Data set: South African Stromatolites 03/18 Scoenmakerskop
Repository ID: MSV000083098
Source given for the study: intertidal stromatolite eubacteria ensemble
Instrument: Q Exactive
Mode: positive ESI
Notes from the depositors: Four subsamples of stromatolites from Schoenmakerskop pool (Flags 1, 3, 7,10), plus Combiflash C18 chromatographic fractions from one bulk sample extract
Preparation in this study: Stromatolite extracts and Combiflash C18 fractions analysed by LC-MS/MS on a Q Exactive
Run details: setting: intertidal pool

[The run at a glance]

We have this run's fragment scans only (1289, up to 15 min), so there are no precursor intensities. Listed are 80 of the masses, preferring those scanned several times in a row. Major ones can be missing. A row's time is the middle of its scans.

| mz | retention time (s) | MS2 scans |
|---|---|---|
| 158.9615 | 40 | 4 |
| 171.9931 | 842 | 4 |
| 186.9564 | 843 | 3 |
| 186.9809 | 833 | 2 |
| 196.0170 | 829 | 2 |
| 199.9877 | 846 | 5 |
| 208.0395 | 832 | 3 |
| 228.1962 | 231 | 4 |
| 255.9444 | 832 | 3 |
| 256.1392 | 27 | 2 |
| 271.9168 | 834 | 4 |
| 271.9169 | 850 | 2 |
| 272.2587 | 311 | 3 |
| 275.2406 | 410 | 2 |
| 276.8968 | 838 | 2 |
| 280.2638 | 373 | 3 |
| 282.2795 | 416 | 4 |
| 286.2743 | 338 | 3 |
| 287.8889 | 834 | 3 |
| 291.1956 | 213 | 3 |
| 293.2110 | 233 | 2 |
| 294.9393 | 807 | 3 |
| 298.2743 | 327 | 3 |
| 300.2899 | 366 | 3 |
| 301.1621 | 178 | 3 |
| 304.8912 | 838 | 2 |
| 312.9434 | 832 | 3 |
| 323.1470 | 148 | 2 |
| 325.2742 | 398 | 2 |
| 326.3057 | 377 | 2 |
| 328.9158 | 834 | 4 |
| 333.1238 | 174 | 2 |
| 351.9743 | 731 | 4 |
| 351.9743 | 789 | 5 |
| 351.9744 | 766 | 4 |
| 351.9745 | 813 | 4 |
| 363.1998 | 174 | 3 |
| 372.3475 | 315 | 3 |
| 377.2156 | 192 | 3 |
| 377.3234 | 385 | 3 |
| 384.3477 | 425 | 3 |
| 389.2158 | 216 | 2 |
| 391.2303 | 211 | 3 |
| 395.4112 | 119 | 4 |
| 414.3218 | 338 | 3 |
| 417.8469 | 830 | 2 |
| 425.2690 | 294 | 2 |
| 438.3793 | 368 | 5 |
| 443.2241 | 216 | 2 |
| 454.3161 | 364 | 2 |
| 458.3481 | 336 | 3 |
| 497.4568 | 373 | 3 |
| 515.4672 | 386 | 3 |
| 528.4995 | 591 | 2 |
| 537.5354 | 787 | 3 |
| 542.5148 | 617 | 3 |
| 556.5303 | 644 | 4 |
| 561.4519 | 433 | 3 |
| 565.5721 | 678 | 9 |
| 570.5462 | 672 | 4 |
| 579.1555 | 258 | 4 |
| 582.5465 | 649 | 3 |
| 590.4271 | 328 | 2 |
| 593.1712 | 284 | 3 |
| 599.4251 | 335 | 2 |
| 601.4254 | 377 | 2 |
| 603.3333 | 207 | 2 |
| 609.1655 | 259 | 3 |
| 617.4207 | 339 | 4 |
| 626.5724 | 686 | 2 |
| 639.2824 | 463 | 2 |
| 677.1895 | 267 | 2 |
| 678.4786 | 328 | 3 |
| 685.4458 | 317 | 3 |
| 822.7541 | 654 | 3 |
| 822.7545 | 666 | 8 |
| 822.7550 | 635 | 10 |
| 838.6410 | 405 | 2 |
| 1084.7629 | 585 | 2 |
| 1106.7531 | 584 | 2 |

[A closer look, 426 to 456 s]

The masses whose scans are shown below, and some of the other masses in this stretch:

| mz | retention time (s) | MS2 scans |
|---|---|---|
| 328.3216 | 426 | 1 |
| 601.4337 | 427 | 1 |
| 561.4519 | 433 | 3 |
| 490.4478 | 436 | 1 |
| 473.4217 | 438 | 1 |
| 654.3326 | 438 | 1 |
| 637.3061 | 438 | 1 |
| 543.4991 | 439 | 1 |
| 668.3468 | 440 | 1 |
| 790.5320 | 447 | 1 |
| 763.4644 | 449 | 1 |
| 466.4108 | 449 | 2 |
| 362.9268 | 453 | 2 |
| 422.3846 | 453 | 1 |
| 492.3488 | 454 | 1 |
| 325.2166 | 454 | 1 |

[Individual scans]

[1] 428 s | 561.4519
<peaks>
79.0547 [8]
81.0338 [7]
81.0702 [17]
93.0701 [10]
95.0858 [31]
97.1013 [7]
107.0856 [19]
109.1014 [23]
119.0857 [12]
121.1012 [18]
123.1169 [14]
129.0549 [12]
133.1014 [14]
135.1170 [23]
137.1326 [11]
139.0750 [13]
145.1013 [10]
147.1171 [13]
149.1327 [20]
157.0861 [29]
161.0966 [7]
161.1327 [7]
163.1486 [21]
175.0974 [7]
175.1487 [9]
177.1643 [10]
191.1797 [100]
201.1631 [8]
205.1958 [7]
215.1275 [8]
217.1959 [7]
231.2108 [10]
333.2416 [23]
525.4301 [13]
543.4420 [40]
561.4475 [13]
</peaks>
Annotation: Likely formula C35H60O5 ([M+H]+, ion C35H61O5+).
Peak formulas, by exact mass: 561.4475 precursor; 543.4420 C35H59O4+; 525.4301 C35H57O3+; 333.2416 C21H33O3+; 231.2108 C17H27+; 217.1959 C16H25+; 215.1275 C11H19O4+; 205.1958 C15H25+; 201.1631 C15H21+; 191.1797 C14H23+; 177.1643 C13H21+; 175.1487 C13H19+; 175.0974 C8H15O4+; 163.1486 C12H19+; 161.1327 C12H17+; 161.0966 C11H13O+; 157.0861 C8H13O3+; 149.1327 C11H17+; 147.1171 C11H15+; 145.1013 C11H13+; 139.0750 C8H11O2+; 137.1326 C10H17+; 135.1170 C10H15+; 133.1014 C10H13+; 129.0549 C6H9O3+; 123.1169 C9H15+; 121.1012 C9H13+; 119.0857 C9H11+; 109.1014 C8H13+; 107.0856 C8H11+; 97.1013 C7H13+; 95.0858 C7H11+; 93.0701 C7H9+; 81.0702 C6H9+; 81.0338 C5H5O+; 79.0547 C6H7+

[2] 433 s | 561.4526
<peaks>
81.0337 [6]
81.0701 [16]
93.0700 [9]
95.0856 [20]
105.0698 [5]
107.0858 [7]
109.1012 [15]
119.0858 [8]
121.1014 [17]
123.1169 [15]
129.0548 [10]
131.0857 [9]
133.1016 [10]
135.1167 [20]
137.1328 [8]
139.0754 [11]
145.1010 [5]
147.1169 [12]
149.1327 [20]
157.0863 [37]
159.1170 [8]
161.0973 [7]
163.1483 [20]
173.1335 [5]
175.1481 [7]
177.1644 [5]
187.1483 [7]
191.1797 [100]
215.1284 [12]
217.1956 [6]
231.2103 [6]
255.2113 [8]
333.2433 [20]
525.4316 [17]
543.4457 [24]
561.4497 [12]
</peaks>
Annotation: Likely formula C35H60O5 ([M+H]+, ion C35H61O5+).
Peak formulas, by exact mass: 561.4497 precursor; 525.4316 C35H57O3+; 333.2433 C21H33O3+; 255.2113 C19H27+; 231.2103 C17H27+; 217.1956 C16H25+; 215.1284 C11H19O4+; 191.1797 C14H23+; 187.1483 C14H19+; 177.1644 C13H21+; 175.1481 C13H19+; 173.1335 C13H17+; 163.1483 C12H19+; 159.1170 C12H15+; 157.0863 C8H13O3+; 149.1327 C11H17+; 147.1169 C11H15+; 145.1010 C11H13+; 139.0754 C8H11O2+; 137.1328 C10H17+; 135.1167 C10H15+; 133.1016 C10H13+; 131.0857 C10H11+; 129.0548 C6H9O3+; 123.1169 C9H15+; 121.1014 C9H13+; 119.0858 C9H11+; 109.1012 C8H13+; 107.0858 C8H11+; 105.0698 C8H9+; 95.0856 C7H11+; 93.0700 C7H9+; 81.0701 C6H9+; 81.0337 C5H5O+

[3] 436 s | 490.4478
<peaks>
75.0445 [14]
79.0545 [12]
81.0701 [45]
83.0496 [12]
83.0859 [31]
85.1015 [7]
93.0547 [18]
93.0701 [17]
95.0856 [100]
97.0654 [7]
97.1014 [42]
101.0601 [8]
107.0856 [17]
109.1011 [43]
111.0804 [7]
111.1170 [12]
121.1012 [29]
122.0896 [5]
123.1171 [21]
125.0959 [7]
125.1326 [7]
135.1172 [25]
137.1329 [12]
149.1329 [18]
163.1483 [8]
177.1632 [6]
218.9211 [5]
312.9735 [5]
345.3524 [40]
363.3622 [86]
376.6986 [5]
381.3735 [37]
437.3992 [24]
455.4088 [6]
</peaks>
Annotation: Tentatively the lipid MG 25:0;O (C28H56O5, [M+NH4]+).
Peak formulas, by exact mass: 455.4088 C28H55O4+; 437.3992 C28H53O3+; 381.3735 C25H49O2+; 363.3622 C25H47O+; 345.3524 C25H45+; 177.1632 C13H21+; 163.1483 C12H19+; 149.1329 C11H17+; 137.1329 C10H17+; 135.1172 C10H15+; 125.1326 C9H17+; 125.0959 C8H13O+; 123.1171 C9H15+; 121.1012 C9H13+; 111.1170 C8H15+; 111.0804 C7H11O+; 109.1011 C8H13+; 107.0856 C8H11+; 101.0601 C5H9O2+; 97.1014 C7H13+; 97.0654 C6H9O+; 95.0856 C7H11+; 93.0701 C7H9+; 93.0547 C3H9O3+; 85.1015 C6H13+; 83.0859 C6H11+; 83.0496 C5H7O+; 81.0701 C6H9+; 79.0545 C6H7+; 75.0445 C3H7O2+

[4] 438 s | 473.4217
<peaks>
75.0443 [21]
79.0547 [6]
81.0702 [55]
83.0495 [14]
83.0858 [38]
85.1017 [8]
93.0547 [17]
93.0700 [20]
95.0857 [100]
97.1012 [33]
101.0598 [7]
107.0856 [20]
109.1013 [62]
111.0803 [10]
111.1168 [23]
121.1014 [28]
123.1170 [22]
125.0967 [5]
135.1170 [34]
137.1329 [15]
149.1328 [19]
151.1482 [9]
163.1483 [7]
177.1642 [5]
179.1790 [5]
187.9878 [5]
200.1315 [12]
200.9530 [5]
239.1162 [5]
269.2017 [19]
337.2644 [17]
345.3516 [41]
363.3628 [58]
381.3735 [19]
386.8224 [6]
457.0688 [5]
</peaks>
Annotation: Comes out with scan 3, and the two masses fit one molecule, C28H56O5, as [M+NH4]+ there and [M+H]+ here. Tentatively the lipid MG 25:0;O (C28H56O5, [M+H]+).
Peak formulas, by exact mass: 381.3735 C25H49O2+; 363.3628 C25H47O+; 345.3516 C25H45+; 179.1790 C13H23+; 177.1642 C13H21+; 163.1483 C12H19+; 151.1482 C11H19+; 149.1328 C11H17+; 137.1329 C10H17+; 135.1170 C10H15+; 125.0967 C8H13O+; 123.1170 C9H15+; 121.1014 C9H13+; 111.1168 C8H15+; 111.0803 C7H11O+; 109.1013 C8H13+; 107.0856 C8H11+; 101.0598 C5H9O2+; 97.1012 C7H13+; 95.0857 C7H11+; 93.0700 C7H9+; 93.0547 C3H9O3+; 85.1017 C6H13+; 83.0858 C6H11+; 83.0495 C5H7O+; 81.0702 C6H9+; 79.0547 C6H7+; 75.0443 C3H7O2+

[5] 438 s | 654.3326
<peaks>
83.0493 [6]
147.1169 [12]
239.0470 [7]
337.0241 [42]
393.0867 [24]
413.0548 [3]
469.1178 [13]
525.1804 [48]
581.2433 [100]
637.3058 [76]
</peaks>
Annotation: [M+NH4]+ of C33H50O8P2; best candidate, uncertain: CC(C)(C)c1ccc(OP2(=O)OCC3(CO2)COP(=O)(Oc2ccc(C(C)(C)C)cc2C(C)(C)C)OC3)c(C(C)(C)C)c1. Likely class: Organic phosphoric acids and derivatives.
Chance of each structure for C33H50O8P2 [M+NH4]+: CC(C)(C)c1ccc(OP2(=O)OCC3(CO2)COP(=O)(Oc2ccc(C(C)(C)C)cc2C(C)(C)C)OC3)c(C(C)(C)C)c1 0.66; not listed 0.34
Peak formulas, by exact mass: 637.3058 C33H51O8P2+; 581.2433 C29H43O8P2+; 525.1804 C25H35O8P2+; 469.1178 C21H27O8P2+; 393.0867 C15H23O8P2+; 337.0241 C11H15O8P2+; 239.0470 C11H12O4P+; 147.1169 C11H15+; 83.0493 C5H7O+

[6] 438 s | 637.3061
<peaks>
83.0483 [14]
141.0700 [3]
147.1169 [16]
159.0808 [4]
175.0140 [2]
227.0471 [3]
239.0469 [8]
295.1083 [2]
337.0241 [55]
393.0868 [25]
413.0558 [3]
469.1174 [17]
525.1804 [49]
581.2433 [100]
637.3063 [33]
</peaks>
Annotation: Comes out with scan 5, and together they fit one molecule, C33H50O8P2, as [M+NH4]+ there and [M+H]+ here. [M+H]+ of C33H50O8P2; best candidate, uncertain: CC(C)(C)c1ccc(OP2(=O)OCC3(CO2)COP(=O)(Oc2ccc(C(C)(C)C)cc2C(C)(C)C)OC3)c(C(C)(C)C)c1. Likely class: Organic phosphoric acids and derivatives.
Chance of each structure for C33H50O8P2 [M+H]+: CC(C)(C)c1ccc(OP2(=O)OCC3(CO2)COP(=O)(Oc2ccc(C(C)(C)C)cc2C(C)(C)C)OC3)c(C(C)(C)C)c1 0.65; not listed 0.35
Peak formulas, by exact mass: 637.3063 precursor; 581.2433 C29H43O8P2+; 525.1804 C25H35O8P2+; 469.1174 C21H27O8P2+; 393.0868 C15H23O8P2+; 337.0241 C11H15O8P2+; 239.0469 C11H12O4P+; 147.1169 C11H15+; 83.0483 C5H7O+

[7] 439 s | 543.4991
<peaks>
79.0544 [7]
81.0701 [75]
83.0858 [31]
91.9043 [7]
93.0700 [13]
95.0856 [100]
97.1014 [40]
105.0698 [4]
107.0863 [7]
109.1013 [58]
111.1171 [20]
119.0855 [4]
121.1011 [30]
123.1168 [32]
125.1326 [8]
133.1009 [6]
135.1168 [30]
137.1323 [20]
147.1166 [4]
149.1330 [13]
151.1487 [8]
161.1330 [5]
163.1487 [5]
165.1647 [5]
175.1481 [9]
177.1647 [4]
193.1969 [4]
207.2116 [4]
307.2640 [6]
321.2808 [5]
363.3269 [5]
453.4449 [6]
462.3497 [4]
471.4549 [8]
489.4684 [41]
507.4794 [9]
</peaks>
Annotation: Likely formula C33H66O5 ([M+H]+, ion C33H67O5+).
Chance of each structure for C33H66O5 [M+H]+: 2-[2,2,3,3-tetrakis(2-hydroxyethyl)cyclotricosyl]ethanol, OCCC1CCCCCCCCCCCCCCCCCCCCC(CCO)(CCO)C1(CCO)CCO 0.10; cyclotritriacontane-1,1,2,2,3-pentol, OC1CCCCCCCCCCCCCCCCCCCCCCCCCCCCCCC(O)(O)C1(O)O 0.10; [2,2,3,3-tetrakis(hydroxymethyl)cyclooctacosyl]methanol, OCC1CCCCCCCCCCCCCCCCCCCCCCCCCC(CO)(CO)C1(CO)CO 0.07; not listed 0.73
Peak formulas, by exact mass: 507.4794 C33H63O3+; 489.4684 C33H61O2+; 471.4549 C33H59O+; 453.4449 C33H57+; 207.2116 C15H27+; 175.1481 C13H19+; 165.1647 C12H21+; 163.1487 C12H19+; 161.1330 C12H17+; 151.1487 C11H19+; 149.1330 C11H17+; 147.1166 C11H15+; 137.1323 C10H17+; 135.1168 C10H15+; 133.1009 C10H13+; 125.1326 C9H17+; 123.1168 C9H15+; 121.1011 C9H13+; 111.1171 C8H15+; 109.1013 C8H13+; 107.0863 C8H11+; 105.0698 C8H9+; 97.1014 C7H13+; 95.0856 C7H11+; 93.0700 C7H9+; 83.0858 C6H11+; 81.0701 C6H9+; 79.0544 C6H7+

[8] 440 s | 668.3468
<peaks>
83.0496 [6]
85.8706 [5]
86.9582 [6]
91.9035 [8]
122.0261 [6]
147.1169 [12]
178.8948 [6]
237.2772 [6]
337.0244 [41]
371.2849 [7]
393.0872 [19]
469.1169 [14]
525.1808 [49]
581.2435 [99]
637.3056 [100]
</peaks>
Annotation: Losses from the precursor: CH5N to 637.3056. Small ions: 147.1169 C11H15+, 83.0496 C5H7O+.

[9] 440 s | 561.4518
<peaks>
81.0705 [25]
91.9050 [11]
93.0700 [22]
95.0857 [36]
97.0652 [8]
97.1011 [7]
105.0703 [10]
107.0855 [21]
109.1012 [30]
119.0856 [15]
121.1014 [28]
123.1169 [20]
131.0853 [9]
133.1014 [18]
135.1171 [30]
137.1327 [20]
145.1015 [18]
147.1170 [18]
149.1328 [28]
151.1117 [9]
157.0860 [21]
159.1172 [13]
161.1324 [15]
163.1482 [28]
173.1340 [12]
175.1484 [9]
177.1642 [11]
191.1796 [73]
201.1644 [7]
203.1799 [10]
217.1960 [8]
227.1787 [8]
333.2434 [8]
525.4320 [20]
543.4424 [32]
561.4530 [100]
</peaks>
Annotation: Level 3: related to the [M+H]+ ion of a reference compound, CC(=O)OC(C)(C)C1CCC(C)(C2CCC3(C)C2CCC2C4(C)CCC(O)C(C)(C)C4CCC23C)O1, with +C3H6O (+58.0419 Da). (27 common, 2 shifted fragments) Likely C35H60O5, observed as [M+H]+. The scaffold is a hypothesis.
Peak formulas, by exact mass: 561.4530 precursor; 543.4424 C35H59O4+; 525.4320 C35H57O3+; 217.1960 C16H25+; 203.1799 C15H23+; 201.1644 C15H21+; 191.1796 C14H23+; 175.1484 C13H19+; 163.1482 C12H19+; 161.1324 C12H17+; 159.1172 C12H15+; 151.1117 C10H15O+; 149.1328 C11H17+; 147.1170 C11H15+; 145.1015 C11H13+; 137.1327 C10H17+; 135.1171 C10H15+; 133.1014 C10H13+; 123.1169 C9H15+; 121.1014 C9H13+; 119.0856 C9H11+; 109.1012 C8H13+; 107.0855 C8H11+; 105.0703 C8H9+; 97.1011 C7H13+; 95.0857 C7H11+; 93.0700 C7H9+; 81.0705 C6H9+

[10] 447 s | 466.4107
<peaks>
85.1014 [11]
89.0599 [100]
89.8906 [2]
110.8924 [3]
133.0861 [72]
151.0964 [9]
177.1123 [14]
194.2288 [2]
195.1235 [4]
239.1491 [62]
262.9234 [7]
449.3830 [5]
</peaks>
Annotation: [M+NH4]+ of C25H52O6; a weak lead is CCCCCCCCCCCCCCCOCCOCCOCCOCCOCCO or something close to it. Likely class: Organooxygen compounds.
Peak formulas, by exact mass: 449.3830 C25H53O6+; 239.1491 C10H23O6+; 151.0964 C6H15O4+; 85.1014 C6H13+

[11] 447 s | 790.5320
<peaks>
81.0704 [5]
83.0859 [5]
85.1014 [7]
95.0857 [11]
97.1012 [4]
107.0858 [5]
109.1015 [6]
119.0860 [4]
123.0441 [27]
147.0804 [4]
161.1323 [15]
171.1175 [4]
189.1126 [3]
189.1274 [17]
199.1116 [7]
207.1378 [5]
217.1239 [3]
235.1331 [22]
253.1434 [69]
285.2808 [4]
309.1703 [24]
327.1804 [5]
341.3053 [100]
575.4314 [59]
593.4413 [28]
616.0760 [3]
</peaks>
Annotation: Small ions: 161.1323 C12H17+, 123.0441 C7H7O2+, 109.1015 C8H13+, 95.0857 C7H11+, 85.1014 C6H13+, 81.0704 C6H9+.

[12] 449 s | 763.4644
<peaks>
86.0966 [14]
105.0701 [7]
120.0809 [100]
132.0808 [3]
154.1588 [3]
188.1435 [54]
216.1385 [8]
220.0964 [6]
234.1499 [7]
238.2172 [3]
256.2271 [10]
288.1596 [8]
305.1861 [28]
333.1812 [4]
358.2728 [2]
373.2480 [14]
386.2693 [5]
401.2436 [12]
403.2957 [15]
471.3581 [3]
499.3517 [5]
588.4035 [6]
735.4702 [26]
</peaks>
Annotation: Likely formula C43H62N4O8 ([M+H]+, ion C43H63N4O8+). Likely class: Peptidomimetics.
Peak formulas, by exact mass: 735.4702 C42H63N4O7+; 403.2957 C24H39N2O3+; 401.2436 C23H33N2O4+; 386.2693 C24H36NO3+; 373.2480 C22H33N2O3+; 333.1812 C18H25N2O4+; 305.1861 C17H25N2O3+; 288.1596 C17H22NO3+; 256.2271 C15H30NO2+; 234.1499 C14H20NO2+; 220.0964 C12H14NO3+; 216.1385 C14H18NO+; 188.1435 C13H18N+; 120.0809 C8H10N+; 105.0701 C8H9+; 86.0966 C5H12N+

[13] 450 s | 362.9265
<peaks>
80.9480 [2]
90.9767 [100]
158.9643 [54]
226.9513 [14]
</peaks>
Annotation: Reads as salt cluster ion.

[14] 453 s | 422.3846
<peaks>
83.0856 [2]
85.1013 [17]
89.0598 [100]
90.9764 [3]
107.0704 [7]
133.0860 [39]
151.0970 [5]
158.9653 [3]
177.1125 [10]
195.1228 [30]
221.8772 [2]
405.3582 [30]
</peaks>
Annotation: [M+NH4]+ of C23H48O5; a weak lead is 2-[2-[2-(2-pentadecoxyethoxy)ethoxy]ethoxy]ethanol, CCCCCCCCCCCCCCCOCCOCCOCCOCCO or something close to it. Likely class: Organooxygen compounds.
Peak formulas, by exact mass: 405.3582 C23H49O5+; 195.1228 C8H19O5+; 151.0970 C6H15O4+; 107.0704 C4H11O3+; 85.1013 C6H13+

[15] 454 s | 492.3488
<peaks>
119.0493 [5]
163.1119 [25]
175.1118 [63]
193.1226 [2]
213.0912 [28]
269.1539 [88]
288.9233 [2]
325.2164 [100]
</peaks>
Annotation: Likely formula C32H42O3 ([M+NH4]+, ion C32H46NO3+).
Chance of each structure for C32H42O3 [M+NH4]+: 1-[1,1-bis(4-butoxyphenyl)ethyl]-4-butoxybenzene, CCCCOc1ccc(C(C)(c2ccc(OCCCC)cc2)c2ccc(OCCCC)cc2)cc1 0.07; CC(C)(C)c1ccc(O)c(Cc2cc(C(C)(C)C)cc(Cc3cc(C(C)(C)C)ccc3O)c2O)c1 0.05; not listed 0.88
Peak formulas, by exact mass: 325.2164 C22H29O2+; 269.1539 C18H21O2+; 213.0912 C14H13O2+; 175.1118 C12H15O+; 163.1119 C11H15O+; 119.0493 C8H7O+

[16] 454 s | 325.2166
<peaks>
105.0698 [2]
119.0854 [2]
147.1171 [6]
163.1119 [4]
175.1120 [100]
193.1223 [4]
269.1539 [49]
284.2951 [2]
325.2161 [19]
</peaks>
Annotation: The ion is C22H29O2+.
Peak formulas, by exact mass: 325.2161 precursor; 269.1539 C18H21O2+; 193.1223 C12H17O2+; 175.1120 C12H15O+; 147.1171 C11H15+

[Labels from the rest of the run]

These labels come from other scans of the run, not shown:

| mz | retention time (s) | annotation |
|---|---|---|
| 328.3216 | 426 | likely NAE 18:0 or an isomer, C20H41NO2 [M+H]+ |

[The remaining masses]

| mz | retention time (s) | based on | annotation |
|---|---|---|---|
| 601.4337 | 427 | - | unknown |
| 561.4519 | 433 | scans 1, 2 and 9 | probably C35H60O5 [M+H]+ |
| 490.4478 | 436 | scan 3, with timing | probably [M+NH4]+ of the molecule that gives 473.4217 (tentatively MG 25:0;O) |
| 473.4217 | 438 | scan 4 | tentatively MG 25:0;O, C28H56O5 [M+H]+ |
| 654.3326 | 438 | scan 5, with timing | probably [M+NH4]+ of the molecule that gives 637.3061 (C33H50O8P2), usually a lab contaminant |
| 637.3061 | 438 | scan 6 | tentatively CC(C)(C)c1ccc(OP2(=O)OCC3(CO2)COP(=O)(Oc2ccc(C(C)(C)C)cc2C(C)(C)C)OC3)c(C(C)(C)C)c1, C33H50O8P2 [M+H]+, usually a lab contaminant |
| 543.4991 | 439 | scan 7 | probably C33H66O5 [M+H]+ |
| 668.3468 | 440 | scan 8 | unknown |
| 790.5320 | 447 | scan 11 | unknown |
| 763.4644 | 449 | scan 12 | probably C43H62N4O8 [M+H]+ |
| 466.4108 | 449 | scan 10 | tentatively CCCCCCCCCCCCCCCOCCOCCOCCOCCOCCO or an isomer, C25H52O6 [M+NH4]+, usually a lab contaminant |
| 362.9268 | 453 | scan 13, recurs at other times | probably a salt cluster ion (perhaps background, or a peak's tail) |
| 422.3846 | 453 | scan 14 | tentatively 2-[2-[2-(2-pentadecoxyethoxy)ethoxy]ethoxy]ethanol or an isomer, C23H48O5 [M+NH4]+, usually a lab contaminant |
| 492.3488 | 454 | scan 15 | probably C32H42O3 [M+NH4]+ |
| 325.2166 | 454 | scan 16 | C22H29O2+ |

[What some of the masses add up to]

- At 438 s, 2 masses probably come from one molecule, tentatively MG 25:0;O (C28H56O5): 473.4217 [M+H]+ and 490.4478 [M+NH4]+.
- At 438 s, 2 masses probably come from one molecule, tentatively CC(C)(C)c1ccc(OP2(=O)OCC3(CO2)COP(=O)(Oc2ccc(C(C)(C)C)cc2C(C)(C)C)OC3)c(C(C)(C)C)c1 (C33H50O8P2), usually a lab contaminant: 637.3061 [M+H]+ and 654.3326 [M+NH4]+.